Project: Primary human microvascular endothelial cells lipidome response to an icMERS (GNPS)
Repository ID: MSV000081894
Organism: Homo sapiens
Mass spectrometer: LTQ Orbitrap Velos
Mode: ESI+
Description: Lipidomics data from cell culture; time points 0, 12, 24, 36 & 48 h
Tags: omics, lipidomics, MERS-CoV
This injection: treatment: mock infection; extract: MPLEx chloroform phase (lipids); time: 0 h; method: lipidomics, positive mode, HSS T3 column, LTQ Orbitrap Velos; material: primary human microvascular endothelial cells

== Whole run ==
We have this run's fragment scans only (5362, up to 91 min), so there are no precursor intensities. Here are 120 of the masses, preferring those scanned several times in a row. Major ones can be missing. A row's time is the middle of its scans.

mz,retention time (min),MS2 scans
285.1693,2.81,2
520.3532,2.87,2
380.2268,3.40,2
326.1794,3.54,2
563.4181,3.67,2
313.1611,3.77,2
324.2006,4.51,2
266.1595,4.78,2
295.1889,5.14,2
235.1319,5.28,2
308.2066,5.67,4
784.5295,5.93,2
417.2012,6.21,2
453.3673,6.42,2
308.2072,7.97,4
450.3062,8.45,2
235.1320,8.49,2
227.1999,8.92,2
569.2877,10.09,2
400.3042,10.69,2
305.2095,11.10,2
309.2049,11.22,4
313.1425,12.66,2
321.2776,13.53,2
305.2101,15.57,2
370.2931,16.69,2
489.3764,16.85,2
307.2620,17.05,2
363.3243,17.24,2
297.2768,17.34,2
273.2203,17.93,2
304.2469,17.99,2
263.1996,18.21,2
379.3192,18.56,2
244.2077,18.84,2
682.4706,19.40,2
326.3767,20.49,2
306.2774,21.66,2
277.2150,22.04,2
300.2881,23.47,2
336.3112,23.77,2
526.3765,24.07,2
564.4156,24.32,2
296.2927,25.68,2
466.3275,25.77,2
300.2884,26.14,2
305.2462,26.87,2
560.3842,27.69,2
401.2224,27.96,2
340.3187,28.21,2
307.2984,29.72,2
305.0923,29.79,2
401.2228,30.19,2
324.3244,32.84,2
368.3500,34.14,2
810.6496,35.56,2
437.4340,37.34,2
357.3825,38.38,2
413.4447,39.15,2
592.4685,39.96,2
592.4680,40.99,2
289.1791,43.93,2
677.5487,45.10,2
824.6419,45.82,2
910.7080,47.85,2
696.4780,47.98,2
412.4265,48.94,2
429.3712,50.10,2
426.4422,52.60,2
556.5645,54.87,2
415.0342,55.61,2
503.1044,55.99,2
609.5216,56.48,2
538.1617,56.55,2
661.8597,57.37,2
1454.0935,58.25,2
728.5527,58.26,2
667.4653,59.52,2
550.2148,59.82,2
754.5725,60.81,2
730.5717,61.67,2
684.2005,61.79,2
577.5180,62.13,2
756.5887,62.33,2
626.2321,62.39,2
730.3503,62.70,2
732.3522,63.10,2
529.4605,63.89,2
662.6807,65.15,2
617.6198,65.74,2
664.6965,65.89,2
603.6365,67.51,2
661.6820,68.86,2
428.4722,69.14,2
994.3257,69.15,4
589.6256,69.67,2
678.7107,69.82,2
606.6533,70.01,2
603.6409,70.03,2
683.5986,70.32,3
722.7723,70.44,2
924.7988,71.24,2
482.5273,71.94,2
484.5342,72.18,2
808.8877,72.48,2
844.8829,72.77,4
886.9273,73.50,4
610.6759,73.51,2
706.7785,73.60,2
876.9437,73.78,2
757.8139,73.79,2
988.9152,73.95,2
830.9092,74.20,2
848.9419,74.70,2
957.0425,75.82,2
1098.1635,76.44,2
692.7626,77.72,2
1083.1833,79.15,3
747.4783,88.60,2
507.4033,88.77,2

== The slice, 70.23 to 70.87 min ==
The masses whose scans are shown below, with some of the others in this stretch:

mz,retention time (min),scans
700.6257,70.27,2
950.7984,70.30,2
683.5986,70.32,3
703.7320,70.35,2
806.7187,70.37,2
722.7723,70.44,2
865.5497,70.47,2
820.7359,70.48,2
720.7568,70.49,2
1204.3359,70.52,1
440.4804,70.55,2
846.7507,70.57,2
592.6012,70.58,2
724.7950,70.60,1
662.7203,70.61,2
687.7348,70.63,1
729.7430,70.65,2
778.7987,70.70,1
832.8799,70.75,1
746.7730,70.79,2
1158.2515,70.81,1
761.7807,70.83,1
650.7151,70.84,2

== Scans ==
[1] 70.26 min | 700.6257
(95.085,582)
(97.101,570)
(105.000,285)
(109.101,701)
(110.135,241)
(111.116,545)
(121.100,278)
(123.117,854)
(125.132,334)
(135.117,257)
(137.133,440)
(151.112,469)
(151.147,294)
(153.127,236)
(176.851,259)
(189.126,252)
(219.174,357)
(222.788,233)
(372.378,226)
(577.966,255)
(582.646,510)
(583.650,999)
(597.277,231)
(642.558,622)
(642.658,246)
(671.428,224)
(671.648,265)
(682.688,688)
Best ion formula, uncertain: C42H86NO4S+. A better scan would help confirm this.

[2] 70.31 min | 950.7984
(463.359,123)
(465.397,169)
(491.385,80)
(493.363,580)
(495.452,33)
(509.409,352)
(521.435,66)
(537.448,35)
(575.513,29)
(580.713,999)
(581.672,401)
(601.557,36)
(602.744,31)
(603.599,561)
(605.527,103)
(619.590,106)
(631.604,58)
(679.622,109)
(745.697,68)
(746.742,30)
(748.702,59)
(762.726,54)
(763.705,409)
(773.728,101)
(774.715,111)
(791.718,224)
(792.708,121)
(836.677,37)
Best ion formula, uncertain: C57H108NO9+. A better scan would help confirm this.

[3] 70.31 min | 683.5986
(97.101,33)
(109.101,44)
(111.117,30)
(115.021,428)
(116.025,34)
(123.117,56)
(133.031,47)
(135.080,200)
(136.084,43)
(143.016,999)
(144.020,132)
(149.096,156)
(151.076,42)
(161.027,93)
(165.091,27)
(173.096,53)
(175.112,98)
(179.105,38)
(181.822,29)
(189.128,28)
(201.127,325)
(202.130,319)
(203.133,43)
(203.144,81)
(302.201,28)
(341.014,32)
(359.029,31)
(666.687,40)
Best ion formula, uncertain: C42H83O4S+. Estimated probability 0.59.
Assigned peaks: 109.101 C8H13+; 115.021 C5H7OS+; 123.117 C9H15+; 133.031 C5H9O2S+; 135.080 C9H11O+; 143.016 C6H7O2S+; 149.096 C10H13O+; 151.076 C9H11O2+; 161.027 C6H9O3S+; 173.096 C12H13O+; 175.112 C12H15O+; 201.127 C14H17O+
Ranked candidates for C42H82O4S [M+H]+: octadecyl 3-(3-octadecoxy-3-oxopropyl)sulfanylpropanoate, CCCCCCCCCCCCCCCCCCOC(=O)CCSCCC(=O)OCCCCCCCCCCCCCCCCCC (48%); something else (52%)

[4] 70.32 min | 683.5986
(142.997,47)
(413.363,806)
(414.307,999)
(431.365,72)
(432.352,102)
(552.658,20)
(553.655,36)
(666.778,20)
Best ion formula, uncertain: C42H83O4S+. A better scan would help confirm this. Much of the strong signal is not assigned to this ion.

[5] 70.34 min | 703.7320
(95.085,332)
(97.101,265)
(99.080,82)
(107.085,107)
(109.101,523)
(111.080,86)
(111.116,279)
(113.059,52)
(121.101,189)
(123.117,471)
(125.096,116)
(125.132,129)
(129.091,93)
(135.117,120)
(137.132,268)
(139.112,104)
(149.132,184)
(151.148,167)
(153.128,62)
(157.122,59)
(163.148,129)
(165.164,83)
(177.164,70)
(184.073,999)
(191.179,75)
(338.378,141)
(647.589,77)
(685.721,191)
Neutral losses: H2O to 685.721. Small ions: 165.164 C12H21+, 163.148 C12H19+, 153.128 C10H17O+, 151.148 C11H19+, 149.132 C11H17+, 139.112 C9H15O+, 137.132 C10H17+, 135.117 C10H15+, 125.132 C9H17+, 125.096 C8H13O+, 123.117 C9H15+, 121.101 C9H13+, 111.116 C8H15+, 109.101 C8H13+, 107.085 C8H11+, 97.101 C7H13+, 95.085 C7H11+.

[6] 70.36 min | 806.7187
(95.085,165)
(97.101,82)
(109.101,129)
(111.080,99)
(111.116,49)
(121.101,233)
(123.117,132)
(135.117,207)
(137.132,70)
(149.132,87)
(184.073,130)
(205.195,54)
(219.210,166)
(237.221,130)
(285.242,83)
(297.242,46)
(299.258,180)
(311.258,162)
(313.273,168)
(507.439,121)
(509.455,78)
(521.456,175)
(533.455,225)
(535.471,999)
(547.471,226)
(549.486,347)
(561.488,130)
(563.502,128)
Lipid: TG 47:2 (C50H92O6, [M+NH4]+). Only the total of carbons and double bonds is known.
Assigned peaks: 95.085 C7H11+; 97.101 C7H13+; 109.101 C8H13+; 111.080 C7H11O+; 111.116 C8H15+; 121.101 C9H13+; 123.117 C9H15+; 135.117 C10H15+; 137.132 C10H17+; 149.132 C11H17+; 205.195 C15H25+; 219.210 C16H27+; 237.221 C16H29O+; 285.242 C17H33O3+; 297.242 C18H33O3+; 299.258 C18H35O3+; 311.258 C19H35O3+; 313.273 C19H37O3+; 507.439 C32H59O4+; 509.455 C32H61O4+; 521.456 C33H61O4+; 533.455 C34H61O4+; 535.471 C34H63O4+; 547.471 C35H63O4+; 549.486 C35H65O4+; 561.488 C36H65O4+; 563.502 C36H67O4+

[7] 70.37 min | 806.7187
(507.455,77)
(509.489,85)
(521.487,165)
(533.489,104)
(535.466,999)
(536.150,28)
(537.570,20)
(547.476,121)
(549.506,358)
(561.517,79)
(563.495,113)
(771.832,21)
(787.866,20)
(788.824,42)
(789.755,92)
Composition C50H96NO6+; not identified further. Much of the strong signal is not assigned to this ion.

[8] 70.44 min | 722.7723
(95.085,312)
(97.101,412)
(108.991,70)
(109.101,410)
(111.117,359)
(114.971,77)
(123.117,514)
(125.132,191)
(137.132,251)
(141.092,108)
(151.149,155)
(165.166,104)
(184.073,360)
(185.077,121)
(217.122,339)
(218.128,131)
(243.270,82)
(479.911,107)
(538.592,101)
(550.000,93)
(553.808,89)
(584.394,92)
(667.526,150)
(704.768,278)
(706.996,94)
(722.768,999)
Formula candidates: C48H100NO2+ 0.63. Assuming C48H100NO2+: assigned product ions: 538.592 C36H76NO+, 137.132 C10H17+, 125.132 C9H17+, 123.117 C9H15+, 111.117 C8H15+, 109.101 C8H13+, 97.101 C7H13+, 95.085 C7H11+.

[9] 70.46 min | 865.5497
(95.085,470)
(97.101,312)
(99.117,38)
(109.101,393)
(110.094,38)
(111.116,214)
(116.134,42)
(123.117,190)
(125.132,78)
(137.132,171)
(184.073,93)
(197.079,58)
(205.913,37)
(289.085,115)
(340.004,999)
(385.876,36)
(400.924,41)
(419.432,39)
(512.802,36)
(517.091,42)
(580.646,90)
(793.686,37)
Small ions: 137.132 C10H17+, 125.132 C9H17+, 123.117 C9H15+, 111.116 C8H15+, 109.101 C8H13+, 97.101 C7H13+, 95.085 C7H11+.

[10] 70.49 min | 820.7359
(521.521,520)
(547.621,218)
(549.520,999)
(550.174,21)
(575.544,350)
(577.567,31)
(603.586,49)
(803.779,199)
Composition C51H98NO6+; not identified further. A better scan would help confirm this.

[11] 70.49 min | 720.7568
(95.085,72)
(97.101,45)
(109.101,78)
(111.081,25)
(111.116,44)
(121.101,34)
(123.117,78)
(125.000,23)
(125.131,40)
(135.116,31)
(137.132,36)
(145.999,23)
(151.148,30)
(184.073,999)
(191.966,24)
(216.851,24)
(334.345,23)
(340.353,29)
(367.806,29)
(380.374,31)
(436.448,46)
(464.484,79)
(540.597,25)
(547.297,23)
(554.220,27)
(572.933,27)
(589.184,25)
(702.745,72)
Small ions: 123.117 C9H15+, 109.101 C8H13+, 95.085 C7H11+.

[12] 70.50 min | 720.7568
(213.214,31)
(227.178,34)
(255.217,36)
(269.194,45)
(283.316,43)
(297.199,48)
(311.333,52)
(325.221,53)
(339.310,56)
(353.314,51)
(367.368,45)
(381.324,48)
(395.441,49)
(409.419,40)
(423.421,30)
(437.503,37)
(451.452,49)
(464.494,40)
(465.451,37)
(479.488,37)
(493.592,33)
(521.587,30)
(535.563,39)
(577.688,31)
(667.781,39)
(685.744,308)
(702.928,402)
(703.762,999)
Best ion formula, uncertain: C48H98NO2+. A better scan would help confirm this.

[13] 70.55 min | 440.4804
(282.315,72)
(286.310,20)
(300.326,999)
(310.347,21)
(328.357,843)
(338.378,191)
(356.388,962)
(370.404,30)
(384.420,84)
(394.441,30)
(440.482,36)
Best ion formula, uncertain: C29H62NO+. The call may need more than this one scan. Estimated probability 0.61.
Assigned peaks: 282.315 C19H40N+ (C10H22O lost); 300.326 C19H42NO+ (C10H20 lost); 328.357 C21H46NO+ (C8H16 lost); 338.378 C23H48N+ (C6H14O lost); 356.388 C23H50NO+ (C6H12 lost); 384.420 C25H54NO+ (C4H8 lost); 440.482 C29H62NO+ (precursor)

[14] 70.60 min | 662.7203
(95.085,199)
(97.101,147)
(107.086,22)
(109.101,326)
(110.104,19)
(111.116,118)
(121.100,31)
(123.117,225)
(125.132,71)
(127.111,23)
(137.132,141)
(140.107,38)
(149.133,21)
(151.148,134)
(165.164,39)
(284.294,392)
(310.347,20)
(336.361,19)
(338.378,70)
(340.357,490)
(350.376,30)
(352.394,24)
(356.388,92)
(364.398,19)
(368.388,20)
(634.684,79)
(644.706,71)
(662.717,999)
Small ions: 165.164 C12H21+, 151.148 C11H19+, 140.107 C8H14NO+, 137.132 C10H17+, 125.132 C9H17+, 123.117 C9H15+, 121.100 C9H13+, 111.116 C8H15+, 109.101 C8H13+, 97.101 C7H13+, 95.085 C7H11+.

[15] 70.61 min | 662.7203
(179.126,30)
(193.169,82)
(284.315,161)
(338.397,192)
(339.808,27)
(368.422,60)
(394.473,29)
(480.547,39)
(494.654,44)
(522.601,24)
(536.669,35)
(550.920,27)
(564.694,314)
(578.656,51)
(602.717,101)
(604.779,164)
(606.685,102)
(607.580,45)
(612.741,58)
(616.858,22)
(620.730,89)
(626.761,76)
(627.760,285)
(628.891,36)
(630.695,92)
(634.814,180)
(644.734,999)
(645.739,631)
Reads as inorganic or metal-containing ion. Estimated probability 0.65.

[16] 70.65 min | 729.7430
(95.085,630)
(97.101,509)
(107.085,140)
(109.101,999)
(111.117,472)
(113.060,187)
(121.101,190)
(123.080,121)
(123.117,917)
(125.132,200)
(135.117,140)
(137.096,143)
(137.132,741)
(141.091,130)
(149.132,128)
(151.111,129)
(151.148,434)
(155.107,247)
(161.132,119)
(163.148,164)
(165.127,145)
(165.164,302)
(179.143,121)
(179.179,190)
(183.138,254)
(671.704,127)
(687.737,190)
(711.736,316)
Neutral losses: H2O to 711.736. Formula candidates: C50H97O2+ 0.83. Top candidate: [M+H]+ of C50H96O2. Assuming C50H97O2+: peaks explained: 711.736 C50H95O+, 687.737 C48H95O+, 671.704 C47H91O+, 183.138 C11H19O2+, 179.179 C13H23+, 179.143 C12H19O+, 165.164 C12H21+, 165.127 C11H17O+, 163.148 C12H19+, 161.132 C12H17+, 155.107 C9H15O2+, 151.148 C11H19+, 151.111 C10H15O+, 149.132 C11H17+, 141.091 C8H13O2+, 137.132 C10H17+, 137.096 C9H13O+, 135.117 C10H15+, 125.132 C9H17+, 123.117 C9H15+, 123.080 C8H11O+, 121.101 C9H13+, 113.060 C6H9O2+, 111.117 C8H15+, 109.101 C8H13+, 107.085 C8H11+, 97.101 C7H13+, 95.085 C7H11+.

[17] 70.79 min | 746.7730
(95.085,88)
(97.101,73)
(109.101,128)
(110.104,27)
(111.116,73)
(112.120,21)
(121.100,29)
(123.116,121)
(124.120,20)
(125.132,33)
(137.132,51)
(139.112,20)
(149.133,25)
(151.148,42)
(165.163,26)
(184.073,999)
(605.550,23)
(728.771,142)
Small ions: 137.132 C10H17+, 123.116 C9H15+, 111.116 C8H15+, 109.101 C8H13+, 97.101 C7H13+, 95.085 C7H11+.

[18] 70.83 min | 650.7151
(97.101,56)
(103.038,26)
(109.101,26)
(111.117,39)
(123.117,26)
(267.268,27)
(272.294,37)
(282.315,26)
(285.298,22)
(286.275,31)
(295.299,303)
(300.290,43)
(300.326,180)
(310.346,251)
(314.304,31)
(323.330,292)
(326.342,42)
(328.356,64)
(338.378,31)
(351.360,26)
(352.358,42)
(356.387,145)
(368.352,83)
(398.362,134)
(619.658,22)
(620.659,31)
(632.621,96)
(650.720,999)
Best ion formula, uncertain: C44H92NO+. A better scan would help confirm this. Estimated probability 0.80.
Assigned peaks: 97.101 C7H13+; 109.101 C8H13+; 111.117 C8H15+; 123.117 C9H15+; 267.268 C18H35O+; 272.294 C17H38NO+; 282.315 C19H40N+; 295.299 C20H39O+; 300.326 C19H42NO+; 310.346 C21H44N+; 323.330 C22H43O+; 326.342 C21H44NO+; 328.356 C21H46NO+; 338.378 C23H48N+; 351.360 C24H47O+; 356.387 C23H50NO+; 650.720 C44H92NO+ (precursor)

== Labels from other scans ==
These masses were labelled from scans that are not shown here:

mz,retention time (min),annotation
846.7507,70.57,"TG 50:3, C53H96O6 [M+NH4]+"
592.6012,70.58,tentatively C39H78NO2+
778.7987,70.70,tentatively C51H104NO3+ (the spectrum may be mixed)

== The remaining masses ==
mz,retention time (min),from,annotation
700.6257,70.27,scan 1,tentatively C42H86NO4S+
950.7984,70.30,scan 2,tentatively C57H108NO9+
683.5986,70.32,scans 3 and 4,tentatively C42H83O4S+
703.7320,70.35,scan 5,unassigned
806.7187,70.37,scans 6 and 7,"TG 47:2, C50H92O6 [M+NH4]+"
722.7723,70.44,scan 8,unassigned
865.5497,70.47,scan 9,unassigned
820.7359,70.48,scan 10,probably C51H98NO6+
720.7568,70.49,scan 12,tentatively C48H98NO2+
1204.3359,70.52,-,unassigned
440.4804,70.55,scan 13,tentatively C29H62NO+
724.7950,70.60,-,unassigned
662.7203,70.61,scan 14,unassigned
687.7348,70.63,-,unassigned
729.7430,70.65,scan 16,unassigned
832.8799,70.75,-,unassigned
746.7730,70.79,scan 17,unassigned
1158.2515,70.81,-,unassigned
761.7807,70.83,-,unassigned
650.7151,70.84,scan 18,tentatively C44H92NO+